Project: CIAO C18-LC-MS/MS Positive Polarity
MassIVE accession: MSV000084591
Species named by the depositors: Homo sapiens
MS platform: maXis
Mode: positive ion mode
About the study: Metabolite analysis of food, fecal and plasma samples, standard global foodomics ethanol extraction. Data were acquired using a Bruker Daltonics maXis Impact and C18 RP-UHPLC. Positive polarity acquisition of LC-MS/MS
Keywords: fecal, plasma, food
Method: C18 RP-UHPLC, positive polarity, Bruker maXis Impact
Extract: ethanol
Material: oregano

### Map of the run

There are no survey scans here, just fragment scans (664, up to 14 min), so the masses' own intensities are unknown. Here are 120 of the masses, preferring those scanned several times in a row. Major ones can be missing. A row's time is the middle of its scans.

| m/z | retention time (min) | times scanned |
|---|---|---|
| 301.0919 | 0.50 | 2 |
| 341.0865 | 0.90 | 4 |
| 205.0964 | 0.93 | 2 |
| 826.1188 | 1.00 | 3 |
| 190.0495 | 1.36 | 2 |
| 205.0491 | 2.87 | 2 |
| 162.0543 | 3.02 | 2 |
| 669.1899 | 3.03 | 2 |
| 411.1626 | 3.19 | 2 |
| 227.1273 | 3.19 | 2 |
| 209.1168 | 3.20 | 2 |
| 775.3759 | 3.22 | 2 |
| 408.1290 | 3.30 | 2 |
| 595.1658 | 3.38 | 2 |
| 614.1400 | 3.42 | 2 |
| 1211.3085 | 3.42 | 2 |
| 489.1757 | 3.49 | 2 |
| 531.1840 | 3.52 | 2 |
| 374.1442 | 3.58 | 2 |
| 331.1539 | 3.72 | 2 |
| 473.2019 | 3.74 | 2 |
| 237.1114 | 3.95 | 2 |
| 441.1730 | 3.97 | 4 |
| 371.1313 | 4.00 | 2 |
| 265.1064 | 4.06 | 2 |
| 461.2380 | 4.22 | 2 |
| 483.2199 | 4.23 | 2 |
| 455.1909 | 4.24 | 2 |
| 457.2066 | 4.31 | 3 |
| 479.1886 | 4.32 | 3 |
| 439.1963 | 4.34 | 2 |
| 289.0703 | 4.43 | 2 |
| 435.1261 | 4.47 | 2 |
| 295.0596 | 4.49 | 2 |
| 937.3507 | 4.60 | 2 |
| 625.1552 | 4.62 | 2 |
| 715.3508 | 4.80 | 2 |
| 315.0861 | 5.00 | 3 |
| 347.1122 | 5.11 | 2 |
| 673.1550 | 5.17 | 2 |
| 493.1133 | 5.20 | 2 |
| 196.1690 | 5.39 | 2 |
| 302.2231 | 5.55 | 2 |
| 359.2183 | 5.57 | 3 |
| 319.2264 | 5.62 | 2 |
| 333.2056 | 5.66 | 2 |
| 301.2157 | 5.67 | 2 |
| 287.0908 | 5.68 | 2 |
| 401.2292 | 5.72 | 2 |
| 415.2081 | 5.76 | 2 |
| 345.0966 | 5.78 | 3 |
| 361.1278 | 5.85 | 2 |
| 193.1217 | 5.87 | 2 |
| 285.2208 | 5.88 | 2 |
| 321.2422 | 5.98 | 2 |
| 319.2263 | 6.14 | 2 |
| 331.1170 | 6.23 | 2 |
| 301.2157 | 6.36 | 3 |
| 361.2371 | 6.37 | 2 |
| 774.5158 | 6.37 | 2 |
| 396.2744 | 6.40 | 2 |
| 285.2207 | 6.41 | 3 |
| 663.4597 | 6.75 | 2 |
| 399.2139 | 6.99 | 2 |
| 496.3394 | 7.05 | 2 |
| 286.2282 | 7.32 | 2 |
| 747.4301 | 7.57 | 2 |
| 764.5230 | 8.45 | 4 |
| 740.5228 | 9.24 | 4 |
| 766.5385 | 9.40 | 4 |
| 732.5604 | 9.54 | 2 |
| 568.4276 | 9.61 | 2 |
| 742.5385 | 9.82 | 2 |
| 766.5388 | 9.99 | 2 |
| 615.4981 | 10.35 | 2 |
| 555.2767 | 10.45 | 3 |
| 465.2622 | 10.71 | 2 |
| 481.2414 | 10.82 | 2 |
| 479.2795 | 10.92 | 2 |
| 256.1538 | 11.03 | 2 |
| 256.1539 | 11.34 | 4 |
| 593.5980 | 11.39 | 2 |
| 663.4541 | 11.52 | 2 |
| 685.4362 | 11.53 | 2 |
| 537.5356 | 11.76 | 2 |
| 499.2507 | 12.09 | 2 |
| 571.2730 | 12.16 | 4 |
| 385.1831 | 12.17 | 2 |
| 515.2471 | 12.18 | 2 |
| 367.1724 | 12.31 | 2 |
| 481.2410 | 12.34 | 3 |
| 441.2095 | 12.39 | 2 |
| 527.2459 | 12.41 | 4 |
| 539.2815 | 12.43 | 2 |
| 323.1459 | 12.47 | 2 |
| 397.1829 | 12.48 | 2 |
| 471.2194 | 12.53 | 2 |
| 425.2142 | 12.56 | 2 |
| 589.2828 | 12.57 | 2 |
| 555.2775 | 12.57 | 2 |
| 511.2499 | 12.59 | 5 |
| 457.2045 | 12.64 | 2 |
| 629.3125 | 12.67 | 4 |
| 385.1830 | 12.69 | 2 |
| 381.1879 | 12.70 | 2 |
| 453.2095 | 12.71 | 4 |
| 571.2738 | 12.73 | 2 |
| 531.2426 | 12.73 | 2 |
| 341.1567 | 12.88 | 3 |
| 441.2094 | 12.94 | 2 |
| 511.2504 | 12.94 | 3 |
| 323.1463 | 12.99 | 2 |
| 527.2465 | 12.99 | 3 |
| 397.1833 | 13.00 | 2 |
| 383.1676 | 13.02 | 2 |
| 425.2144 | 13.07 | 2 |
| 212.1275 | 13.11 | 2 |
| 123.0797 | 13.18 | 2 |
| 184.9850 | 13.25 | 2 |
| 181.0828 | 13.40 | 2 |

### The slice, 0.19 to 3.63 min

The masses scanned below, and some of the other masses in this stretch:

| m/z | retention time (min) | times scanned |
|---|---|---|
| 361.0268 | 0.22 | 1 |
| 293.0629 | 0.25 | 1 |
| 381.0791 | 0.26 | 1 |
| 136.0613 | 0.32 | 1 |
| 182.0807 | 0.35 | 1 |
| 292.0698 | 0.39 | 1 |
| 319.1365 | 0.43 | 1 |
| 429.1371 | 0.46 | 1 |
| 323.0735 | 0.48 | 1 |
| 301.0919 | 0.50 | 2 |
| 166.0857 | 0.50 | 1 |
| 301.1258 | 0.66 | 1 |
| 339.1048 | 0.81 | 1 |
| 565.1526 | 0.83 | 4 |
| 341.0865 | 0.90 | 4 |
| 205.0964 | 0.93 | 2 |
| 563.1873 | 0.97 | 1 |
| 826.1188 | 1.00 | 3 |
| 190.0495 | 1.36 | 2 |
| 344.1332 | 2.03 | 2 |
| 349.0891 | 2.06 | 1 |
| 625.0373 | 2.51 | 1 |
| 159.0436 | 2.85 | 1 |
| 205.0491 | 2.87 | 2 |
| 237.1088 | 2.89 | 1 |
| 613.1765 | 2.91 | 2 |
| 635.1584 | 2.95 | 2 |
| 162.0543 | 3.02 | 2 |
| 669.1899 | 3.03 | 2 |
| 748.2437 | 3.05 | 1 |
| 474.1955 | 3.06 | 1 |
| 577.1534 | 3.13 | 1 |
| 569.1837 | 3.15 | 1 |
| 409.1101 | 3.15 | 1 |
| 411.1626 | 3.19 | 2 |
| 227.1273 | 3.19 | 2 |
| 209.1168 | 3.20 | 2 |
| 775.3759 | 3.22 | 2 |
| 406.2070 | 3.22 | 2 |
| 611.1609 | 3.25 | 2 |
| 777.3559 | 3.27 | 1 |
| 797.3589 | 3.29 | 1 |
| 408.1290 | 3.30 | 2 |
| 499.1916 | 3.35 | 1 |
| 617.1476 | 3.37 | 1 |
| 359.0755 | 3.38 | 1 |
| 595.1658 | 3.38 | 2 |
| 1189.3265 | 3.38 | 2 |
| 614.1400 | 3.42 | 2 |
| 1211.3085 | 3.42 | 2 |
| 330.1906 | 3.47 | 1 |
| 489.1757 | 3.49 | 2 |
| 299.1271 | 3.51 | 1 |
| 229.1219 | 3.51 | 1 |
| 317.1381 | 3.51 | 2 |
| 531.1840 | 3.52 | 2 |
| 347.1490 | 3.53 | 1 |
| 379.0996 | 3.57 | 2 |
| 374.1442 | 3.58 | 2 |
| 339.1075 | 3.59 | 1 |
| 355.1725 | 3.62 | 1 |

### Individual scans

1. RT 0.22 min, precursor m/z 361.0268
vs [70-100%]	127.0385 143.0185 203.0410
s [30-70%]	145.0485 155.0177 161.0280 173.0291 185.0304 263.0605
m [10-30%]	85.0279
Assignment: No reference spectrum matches. Formula candidates: C13H10N2NaO9+ 0.31. Low-mass fragments fit 85.0279 C4H5O2+.

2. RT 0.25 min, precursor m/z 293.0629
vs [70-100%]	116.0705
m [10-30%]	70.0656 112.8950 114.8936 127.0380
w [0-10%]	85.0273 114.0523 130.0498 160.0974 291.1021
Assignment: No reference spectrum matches. No formula scored well. Low-mass fragments fit 130.0498 C5H8NO3+, 116.0705 C5H10NO2+, 85.0273 C4H5O2+, 70.0656 C4H8N+.

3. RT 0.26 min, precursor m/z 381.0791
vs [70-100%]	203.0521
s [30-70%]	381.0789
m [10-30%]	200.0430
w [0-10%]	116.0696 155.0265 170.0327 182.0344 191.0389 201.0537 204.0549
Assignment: Composition C15H18NaO10+; not identified further. This scan alone may not settle the call.
Fragment ions:
381.0789 = precursor
203.0521 = C6H12NaO6+
200.0430 = C10H9NaO3+•

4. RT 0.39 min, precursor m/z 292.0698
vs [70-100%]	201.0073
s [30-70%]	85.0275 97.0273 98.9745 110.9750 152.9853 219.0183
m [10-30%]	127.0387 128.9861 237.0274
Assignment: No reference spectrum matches. No formula scored well. Neutral losses: C3H9NO2 to 201.0073. Low-mass fragments fit 127.0387 C6H7O3+, 85.0275 C4H5O2+.

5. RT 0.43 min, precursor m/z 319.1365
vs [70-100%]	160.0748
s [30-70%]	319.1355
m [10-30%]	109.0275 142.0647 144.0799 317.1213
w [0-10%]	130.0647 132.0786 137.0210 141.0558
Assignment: The ion at 160.0748 would be the monomer if this is a proton-bound dimer. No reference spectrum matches. No formula scored well. Low-mass fragments fit 130.0647 C9H8N+.

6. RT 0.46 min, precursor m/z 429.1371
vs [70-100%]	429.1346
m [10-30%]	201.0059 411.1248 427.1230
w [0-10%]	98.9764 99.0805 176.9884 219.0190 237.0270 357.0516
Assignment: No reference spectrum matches. Formula candidates: C18H22N4NaO7+ 0.22. Neutral losses: H2O to 411.1248. Low-mass fragments fit 99.0805 C6H11O+.

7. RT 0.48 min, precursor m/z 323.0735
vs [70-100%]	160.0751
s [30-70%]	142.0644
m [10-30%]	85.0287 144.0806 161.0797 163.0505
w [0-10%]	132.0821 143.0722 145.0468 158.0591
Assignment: Composition C13H16NaO8+; not identified further. This ion alone may not settle the call. Much of the strong signal is not assigned to this ion.

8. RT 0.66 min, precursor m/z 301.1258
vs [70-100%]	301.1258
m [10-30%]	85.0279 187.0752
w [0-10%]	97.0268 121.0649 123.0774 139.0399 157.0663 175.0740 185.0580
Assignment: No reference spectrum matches. No formula scored well. Low-mass fragments fit 121.0649 C8H9O+, 85.0279 C4H5O2+.

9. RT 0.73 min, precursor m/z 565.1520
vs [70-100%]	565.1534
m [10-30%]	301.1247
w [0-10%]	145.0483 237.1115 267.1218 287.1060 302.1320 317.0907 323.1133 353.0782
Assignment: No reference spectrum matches. Formula candidates: C30H29O9S+ 0.19.

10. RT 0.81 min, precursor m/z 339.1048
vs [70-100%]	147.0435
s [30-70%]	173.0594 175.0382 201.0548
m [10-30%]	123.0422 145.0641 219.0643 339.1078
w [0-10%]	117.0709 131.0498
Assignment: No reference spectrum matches. No formula scored well.

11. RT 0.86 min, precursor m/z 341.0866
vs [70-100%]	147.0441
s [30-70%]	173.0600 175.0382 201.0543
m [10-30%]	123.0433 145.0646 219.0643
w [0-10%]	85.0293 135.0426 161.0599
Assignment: Likely formula C15H16O9 ([M+H]+, ion C15H17O9+).
Fragment ions:
219.0643 = C12H11O4+
201.0543 = C12H9O3+
175.0382 = C10H7O3+
173.0600 = C11H9O2+
161.0599 = C10H9O2+
147.0441 = C9H7O2+
145.0646 = C10H9O+
135.0426 = C8H7O2+

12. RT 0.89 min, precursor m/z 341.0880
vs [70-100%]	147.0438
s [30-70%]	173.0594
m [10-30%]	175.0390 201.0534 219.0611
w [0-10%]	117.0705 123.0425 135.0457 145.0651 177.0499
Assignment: Likely formula C15H16O9 ([M+H]+, ion C15H17O9+).
Fragment ions:
201.0534 = C12H9O3+
175.0390 = C10H7O3+
173.0594 = C11H9O2+
147.0438 = C9H7O2+
145.0651 = C10H9O+

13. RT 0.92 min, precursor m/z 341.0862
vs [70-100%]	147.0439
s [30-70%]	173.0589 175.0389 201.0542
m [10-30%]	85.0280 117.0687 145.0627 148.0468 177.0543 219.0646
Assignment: Likely formula C15H16O9 ([M+H]+, ion C15H17O9+).
Fragment ions:
219.0646 = C12H11O4+
201.0542 = C12H9O3+
177.0543 = C10H9O3+
175.0389 = C10H7O3+
173.0589 = C11H9O2+
147.0439 = C9H7O2+
117.0687 = C9H9+
85.0280 = C4H5O2+

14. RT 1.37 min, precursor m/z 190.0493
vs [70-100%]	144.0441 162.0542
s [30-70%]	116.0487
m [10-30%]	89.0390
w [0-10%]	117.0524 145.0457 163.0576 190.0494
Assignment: [M+H]+ of C10H7NO3, probably Kynurenic acid, O=C(O)c1cc(=O)c2ccccc2[nH]1.
Candidates for C10H7NO3 [M+H]+, with the chance of each:
Kynurenic acid, O=C(O)c1cc(=O)c2ccccc2[nH]1, p=78%
8-hydroxy-2-quinolinecarboxylic acid, O=C(O)c1ccc2cccc(O)c2n1, p=5%
none of these, p=17%
Fragment ions:
190.0494 = precursor
162.0542 = C9H8NO2+ (CO lost)
144.0441 = C9H6NO+ (CH2O2 lost)
116.0487 = C8H6N+ (C2H2O3 lost)
89.0390 = C7H5+

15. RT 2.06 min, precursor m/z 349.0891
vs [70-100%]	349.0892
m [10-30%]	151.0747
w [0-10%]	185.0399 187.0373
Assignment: Composition C15H18NaO8+; not identified further. This scan alone may not settle the call.
Fragment ions:
349.0892 = precursor
187.0373 = C11H7O3+
151.0747 = C9H11O2+

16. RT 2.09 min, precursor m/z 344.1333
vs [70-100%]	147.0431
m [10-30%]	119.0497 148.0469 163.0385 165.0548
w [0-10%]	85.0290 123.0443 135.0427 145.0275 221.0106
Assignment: [M+NH4]+ of C15H18O8; a weak lead is Coumaroyl Hexoside, O=C(C=Cc1ccc(O)cc1)OC1OC(CO)C(O)C(O)C1O or something close to it. Class: Cinnamic acids and derivatives.
Fragment ions:
165.0548 = C9H9O3+
163.0385 = C9H7O3+
147.0431 = C9H7O2+
135.0427 = C8H7O2+
85.0290 = C4H5O2+

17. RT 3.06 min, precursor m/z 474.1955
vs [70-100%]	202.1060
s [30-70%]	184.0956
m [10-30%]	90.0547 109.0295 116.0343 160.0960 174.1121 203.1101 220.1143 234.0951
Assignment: Best ion formula, uncertain: C21H32NO11+.
Fragment ions:
234.0951 = C9H16NO6+
202.1060 = C9H16NO4+
184.0956 = C9H14NO3+
174.1121 = C8H16NO3+
160.0960 = C7H14NO3+
116.0343 = C4H6NO3+
90.0547 = C3H8NO2+

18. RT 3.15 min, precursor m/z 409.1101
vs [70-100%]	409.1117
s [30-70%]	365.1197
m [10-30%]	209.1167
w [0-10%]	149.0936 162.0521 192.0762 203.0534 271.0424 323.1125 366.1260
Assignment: Likely formula C17H22O10 ([M+Na]+, ion C17H22NaO10+).
Fragment ions:
409.1117 = precursor
365.1197 = C16H22NaO8+ (CO2 lost)
323.1125 = C16H19O7+ (CH3NaO3 lost)
209.1167 = C12H17O3+
203.0534 = C8H11O6+
192.0762 = C11H12O3+•
149.0936 = C8H14NaO+

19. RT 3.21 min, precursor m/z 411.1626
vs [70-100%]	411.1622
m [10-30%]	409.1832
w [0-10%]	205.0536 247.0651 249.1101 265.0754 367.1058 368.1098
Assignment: Best ion formula, uncertain: C18H28NaO9+. This scan alone may not settle the call.

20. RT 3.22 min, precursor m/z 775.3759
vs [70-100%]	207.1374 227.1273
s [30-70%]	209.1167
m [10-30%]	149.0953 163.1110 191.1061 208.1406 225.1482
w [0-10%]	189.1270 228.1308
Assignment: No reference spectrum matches. No formula scored well.

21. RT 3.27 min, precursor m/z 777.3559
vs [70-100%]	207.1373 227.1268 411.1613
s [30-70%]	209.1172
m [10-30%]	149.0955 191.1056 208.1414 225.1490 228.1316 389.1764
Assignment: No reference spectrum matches. No formula scored well.

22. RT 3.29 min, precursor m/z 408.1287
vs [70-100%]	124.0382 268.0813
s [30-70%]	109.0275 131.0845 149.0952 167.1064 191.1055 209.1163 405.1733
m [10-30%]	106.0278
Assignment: Likely formula C19H21NO9 ([M+H]+, ion C19H22NO9+). Class: Organooxygen compounds. This scan alone may not settle the call.
Fragment ions:
268.0813 = C12H14NO6+
209.1163 = C12H17O3+
191.1055 = C12H15O2+
167.1064 = C10H15O2+
149.0952 = C10H13O+
131.0845 = C10H11+
124.0382 = C6H6NO2+
109.0275 = C6H5O2+
106.0278 = C6H4NO+

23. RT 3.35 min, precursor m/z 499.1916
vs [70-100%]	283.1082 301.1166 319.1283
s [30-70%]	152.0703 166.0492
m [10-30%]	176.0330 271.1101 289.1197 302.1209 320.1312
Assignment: Likely formula C22H30N2O11 ([M+H]+, ion C22H31N2O11+).
Fragment ions:
319.1283 = C16H19N2O5+
301.1166 = C16H17N2O4+
289.1197 = C20H17O2+
271.1101 = C20H15O+
176.0330 = C9H6NO3+
166.0492 = C8H8NO3+
152.0703 = C8H10NO2+

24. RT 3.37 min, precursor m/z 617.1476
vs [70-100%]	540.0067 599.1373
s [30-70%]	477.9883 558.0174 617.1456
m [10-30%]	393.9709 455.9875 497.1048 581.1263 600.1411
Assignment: Composition C27H30NaO15+; not identified further. Much of the strong signal is not assigned to this ion.

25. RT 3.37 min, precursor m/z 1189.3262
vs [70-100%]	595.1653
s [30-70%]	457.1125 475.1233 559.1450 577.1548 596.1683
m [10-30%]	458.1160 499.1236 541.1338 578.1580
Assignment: Composition C54H61O30+; not identified further. Much of the strong signal is not assigned to this ion.

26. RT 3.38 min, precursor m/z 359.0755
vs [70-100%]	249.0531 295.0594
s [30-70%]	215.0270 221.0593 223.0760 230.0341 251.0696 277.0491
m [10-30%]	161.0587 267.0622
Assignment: Likely formula C18H14O8 ([M+H]+, ion C18H15O8+).
Candidates for C18H14O8 [M+H]+, with the chance of each:
O=C(O)C1=Cc2cc(O)c(O)cc2C(c2ccc(O)c(O)c2)C1C(=O)O, p=44%
Przewalskinic acid A, O=C(O)C=Cc1ccc(O)c2c1C(C(=O)O)C(c1ccc(O)c(O)c1)O2, p=16%
O=C(O)C=Cc1ccc(O)c(O)c1C(=Cc1ccc(O)c(O)c1)C(=O)O, p=10%
none of these, p=30%
Fragment ions:
295.0594 = C17H11O5+ (CH2O2 + H2O lost)
277.0491 = C17H9O4+
251.0696 = C16H11O3+
249.0531 = C16H9O3+
221.0593 = C15H9O2+
161.0587 = C10H9O2+

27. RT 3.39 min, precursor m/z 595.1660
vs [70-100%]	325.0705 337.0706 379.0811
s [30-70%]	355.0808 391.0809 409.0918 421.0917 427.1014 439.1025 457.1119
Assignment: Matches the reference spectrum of Vicenin 2. Formula C27H30O15, ion [M+H]+, structure O=c1cc(-c2ccc(O)cc2)oc2c(C3OC(CO)C(O)C(O)C3O)c(O)c(C3OC(CO)C(O)C(O)C3O)c(O)c12. Alternative with the same formula: 5,7-dihydroxy-3-(4-hydroxyphenyl)-6,8-bis[3,4,5-trihydroxy-6-(hydroxymethyl)oxan-2-yl]chromen-4-one (O=c1c(-c2ccc(O)cc2)coc2c(C3OC(CO)C(O)C(O)C3O)c(O)c(C3OC(CO)C(O)C(O)C3O)c(O)c12).
Fragment ions:
457.1119 = C23H21O10+
427.1014 = C22H19O9+
355.0808 = C19H15O7+
337.0706 = C19H13O6+
325.0705 = C18H13O6+

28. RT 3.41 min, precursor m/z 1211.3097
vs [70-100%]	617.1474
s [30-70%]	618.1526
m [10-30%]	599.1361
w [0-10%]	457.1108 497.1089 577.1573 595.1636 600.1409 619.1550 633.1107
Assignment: Appears at about the same time as scan 27, and the two masses fit one molecule, C27H30O15, as [M+H]+ there and [2M+Na]+ here. That would make the ion C54H60NaO30+.

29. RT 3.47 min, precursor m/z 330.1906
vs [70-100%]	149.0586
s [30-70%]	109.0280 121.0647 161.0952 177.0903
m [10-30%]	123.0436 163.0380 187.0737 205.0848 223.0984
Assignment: Likely formula C16H27NO6 ([M+H]+, ion C16H28NO6+).
Fragment ions:
177.0903 = C11H13O2+
163.0380 = C9H7O3+
161.0952 = C11H13O+
149.0586 = C9H9O2+
121.0647 = C8H9O+
109.0280 = C6H5O2+

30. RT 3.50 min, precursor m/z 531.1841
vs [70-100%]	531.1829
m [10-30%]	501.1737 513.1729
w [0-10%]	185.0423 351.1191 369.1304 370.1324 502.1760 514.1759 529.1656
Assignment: [M+Na]+ of C25H32O11; a weak lead is Clemastanin A, COc1cc(C2Oc3c(OC4OC(CO)C(O)C(O)C4O)cc(CCCO)cc3C2CO)ccc1O or something close to it.
Candidates for C25H32O11 [M+Na]+, with the chance of each:
Clemastanin A, COc1cc(C2Oc3c(OC4OC(CO)C(O)C(O)C4O)cc(CCCO)cc3C2CO)ccc1O, p=6%
Massonianoside D, COc1cc(C2Oc3c(O)cc(CCCO)cc3C2CO)ccc1OC1OC(CO)C(O)C(O)C1O, p=5%
none of these, p=89%
Fragment ions:
531.1829 = precursor
513.1729 = C25H30NaO10+ (H2O lost)
501.1737 = C24H30NaO10+ (CH2O lost)
369.1304 = C19H22NaO6+
351.1191 = C19H20NaO5+
185.0423 = C6H10NaO5+

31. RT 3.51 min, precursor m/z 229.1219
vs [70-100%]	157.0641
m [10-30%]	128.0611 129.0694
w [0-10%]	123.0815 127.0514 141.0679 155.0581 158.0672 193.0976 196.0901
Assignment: Best ion formula, uncertain: C15H17O2+.
Fragment ions:
157.0641 = C11H9O+ (C4H8O lost)
129.0694 = C10H9+
128.0611 = C10H8+•

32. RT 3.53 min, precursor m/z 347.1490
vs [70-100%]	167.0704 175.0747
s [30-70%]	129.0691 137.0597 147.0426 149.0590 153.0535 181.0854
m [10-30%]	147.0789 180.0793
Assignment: Likely formula C19H22O6 ([M+H]+, ion C19H23O6+).
Fragment ions:
181.0854 = C10H13O3+
175.0747 = C11H11O2+
167.0704 = C9H11O3+
153.0535 = C8H9O3+
149.0590 = C9H9O2+
147.0789 = C10H11O+
147.0426 = C9H7O2+
129.0691 = C10H9+

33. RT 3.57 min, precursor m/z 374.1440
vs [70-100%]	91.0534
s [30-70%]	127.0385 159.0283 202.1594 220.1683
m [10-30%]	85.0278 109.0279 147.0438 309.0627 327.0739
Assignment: Best ion formula, uncertain: C16H24NO9+.
Fragment ions:
159.0283 = C6H7O5+
147.0438 = C9H7O2+
127.0385 = C6H7O3+
109.0279 = C6H5O2+
91.0534 = C7H7+
85.0278 = C4H5O2+

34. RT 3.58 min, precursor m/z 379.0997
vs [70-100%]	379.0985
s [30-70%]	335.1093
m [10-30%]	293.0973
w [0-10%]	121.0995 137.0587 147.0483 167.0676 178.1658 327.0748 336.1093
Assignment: Best ion formula, uncertain: C16H20NaO9+.
Fragment ions:
379.0985 = precursor
335.1093 = C15H20NaO7+ (CO2 lost)
293.0973 = C13H18NaO6+ (C3H2O3 lost)
167.0676 = C7H12NaO3+

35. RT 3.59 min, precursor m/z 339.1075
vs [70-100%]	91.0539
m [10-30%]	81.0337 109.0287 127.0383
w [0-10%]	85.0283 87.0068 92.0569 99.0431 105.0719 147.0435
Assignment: Composition C16H19O8+; not identified further.
Fragment ions:
147.0435 = C9H7O2+
127.0383 = C6H7O3+
109.0287 = C6H5O2+
99.0431 = C5H7O2+
91.0539 = C7H7+
85.0283 = C4H5O2+
81.0337 = C5H5O+

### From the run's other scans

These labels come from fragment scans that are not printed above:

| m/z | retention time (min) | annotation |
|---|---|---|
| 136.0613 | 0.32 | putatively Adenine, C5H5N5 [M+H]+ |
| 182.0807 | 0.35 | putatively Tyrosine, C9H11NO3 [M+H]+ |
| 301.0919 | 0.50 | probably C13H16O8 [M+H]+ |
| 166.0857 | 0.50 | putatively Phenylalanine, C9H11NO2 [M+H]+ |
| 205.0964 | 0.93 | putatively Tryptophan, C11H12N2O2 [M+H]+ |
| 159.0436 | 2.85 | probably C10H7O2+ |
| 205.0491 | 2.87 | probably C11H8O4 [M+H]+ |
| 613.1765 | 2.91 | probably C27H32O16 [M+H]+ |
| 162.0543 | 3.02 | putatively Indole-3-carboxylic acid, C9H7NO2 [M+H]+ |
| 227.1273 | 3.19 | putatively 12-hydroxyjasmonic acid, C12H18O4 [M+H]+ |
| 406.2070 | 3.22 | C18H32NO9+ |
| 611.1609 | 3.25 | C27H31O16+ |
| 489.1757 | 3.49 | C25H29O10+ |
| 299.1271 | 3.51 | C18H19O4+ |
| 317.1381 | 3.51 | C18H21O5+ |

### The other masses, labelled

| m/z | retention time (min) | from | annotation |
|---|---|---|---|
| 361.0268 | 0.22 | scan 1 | unknown |
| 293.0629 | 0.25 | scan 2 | unknown |
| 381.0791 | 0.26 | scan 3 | probably C15H18NaO10+ |
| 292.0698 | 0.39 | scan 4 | unknown |
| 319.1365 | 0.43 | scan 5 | unknown |
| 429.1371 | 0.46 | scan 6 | unknown |
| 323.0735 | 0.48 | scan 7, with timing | probably [M+Na]+ of the molecule that gives 301.0919 (C13H16O8) |
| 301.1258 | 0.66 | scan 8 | unknown |
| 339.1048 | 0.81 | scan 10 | unknown |
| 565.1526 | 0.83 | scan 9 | unknown |
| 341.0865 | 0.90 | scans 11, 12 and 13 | probably C15H16O9 [M+H]+ |
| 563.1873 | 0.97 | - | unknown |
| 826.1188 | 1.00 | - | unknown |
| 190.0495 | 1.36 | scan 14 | likely Kynurenic acid, C10H7NO3 [M+H]+ |
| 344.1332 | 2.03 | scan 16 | tentatively Coumaroyl Hexoside or an isomer, C15H18O8 [M+NH4]+ |
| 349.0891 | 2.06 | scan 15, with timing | probably [M+Na]+ of the molecule that gives 344.1332 (tentatively Coumaroyl Hexoside or an isomer) |
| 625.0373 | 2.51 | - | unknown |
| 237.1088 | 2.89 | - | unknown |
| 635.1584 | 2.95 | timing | probably [M+Na]+ of the molecule that gives 613.1765 (C27H32O16) |
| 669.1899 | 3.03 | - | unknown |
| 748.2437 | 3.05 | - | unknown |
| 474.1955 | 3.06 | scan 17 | tentatively C21H32NO11+ |
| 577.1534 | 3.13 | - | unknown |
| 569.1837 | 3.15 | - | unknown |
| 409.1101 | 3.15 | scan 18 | probably C17H22O10 [M+Na]+ |
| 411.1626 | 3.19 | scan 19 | tentatively C18H28NaO9+ |
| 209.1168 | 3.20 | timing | probably [M+H-H2O]+ of the molecule that gives 227.1273 (putatively 12-hydroxyjasmonic acid) |
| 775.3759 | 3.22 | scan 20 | unknown |
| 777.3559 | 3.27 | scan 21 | unknown |
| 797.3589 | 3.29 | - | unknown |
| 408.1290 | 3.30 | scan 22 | probably C19H21NO9 [M+H]+ |
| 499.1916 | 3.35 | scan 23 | probably C22H30N2O11 [M+H]+ |
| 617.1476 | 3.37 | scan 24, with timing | probably [M+Na]+ of the molecule that gives 595.1658 (putatively Vicenin 2 or an isomer) |
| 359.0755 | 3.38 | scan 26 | probably C18H14O8 [M+H]+ |
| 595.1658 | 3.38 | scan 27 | putatively Vicenin 2 or an isomer, C27H30O15 [M+H]+ |
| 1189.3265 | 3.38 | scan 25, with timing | probably [2M+H]+ of the molecule that gives 595.1658 (putatively Vicenin 2 or an isomer) |
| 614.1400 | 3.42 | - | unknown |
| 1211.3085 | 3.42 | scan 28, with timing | probably [2M+Na]+ of the molecule that gives 595.1658 (putatively Vicenin 2 or an isomer) |
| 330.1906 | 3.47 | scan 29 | probably C16H27NO6 [M+H]+ |
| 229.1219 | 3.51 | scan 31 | tentatively C15H17O2+ |
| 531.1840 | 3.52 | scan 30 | tentatively Clemastanin A or an isomer, C25H32O11 [M+Na]+ |
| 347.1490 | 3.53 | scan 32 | probably C19H22O6 [M+H]+ |
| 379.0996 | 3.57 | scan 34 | tentatively C16H20NaO9+ |
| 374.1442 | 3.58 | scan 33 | tentatively C16H24NO9+ |
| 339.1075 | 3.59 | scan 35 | C16H19O8+ |
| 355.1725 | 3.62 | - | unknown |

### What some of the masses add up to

- At 0.50 min, 2 masses probably come from one molecule, C13H16O8: 301.0919 [M+H]+ and 323.0735 [M+Na]+.
- At 2.03 min, 2 masses probably come from one molecule, tentatively Coumaroyl Hexoside or an isomer (C15H18O8): 344.1332 [M+NH4]+ and 349.0891 [M+Na]+.
- At 2.91 min, 2 masses probably come from one molecule, C27H32O16: 613.1765 [M+H]+ and 635.1584 [M+Na]+.
- At 3.19 min, 2 masses probably come from one molecule, putatively 12-hydroxyjasmonic acid (C12H18O4): 227.1273 [M+H]+ and 209.1168 [M+H-H2O]+.
- At 3.38 min, 4 masses probably come from one molecule, putatively Vicenin 2 or an isomer (C27H30O15): 595.1658 [M+H]+, 617.1476 [M+Na]+, 1189.3265 [2M+H]+ and 1211.3085 [2M+Na]+.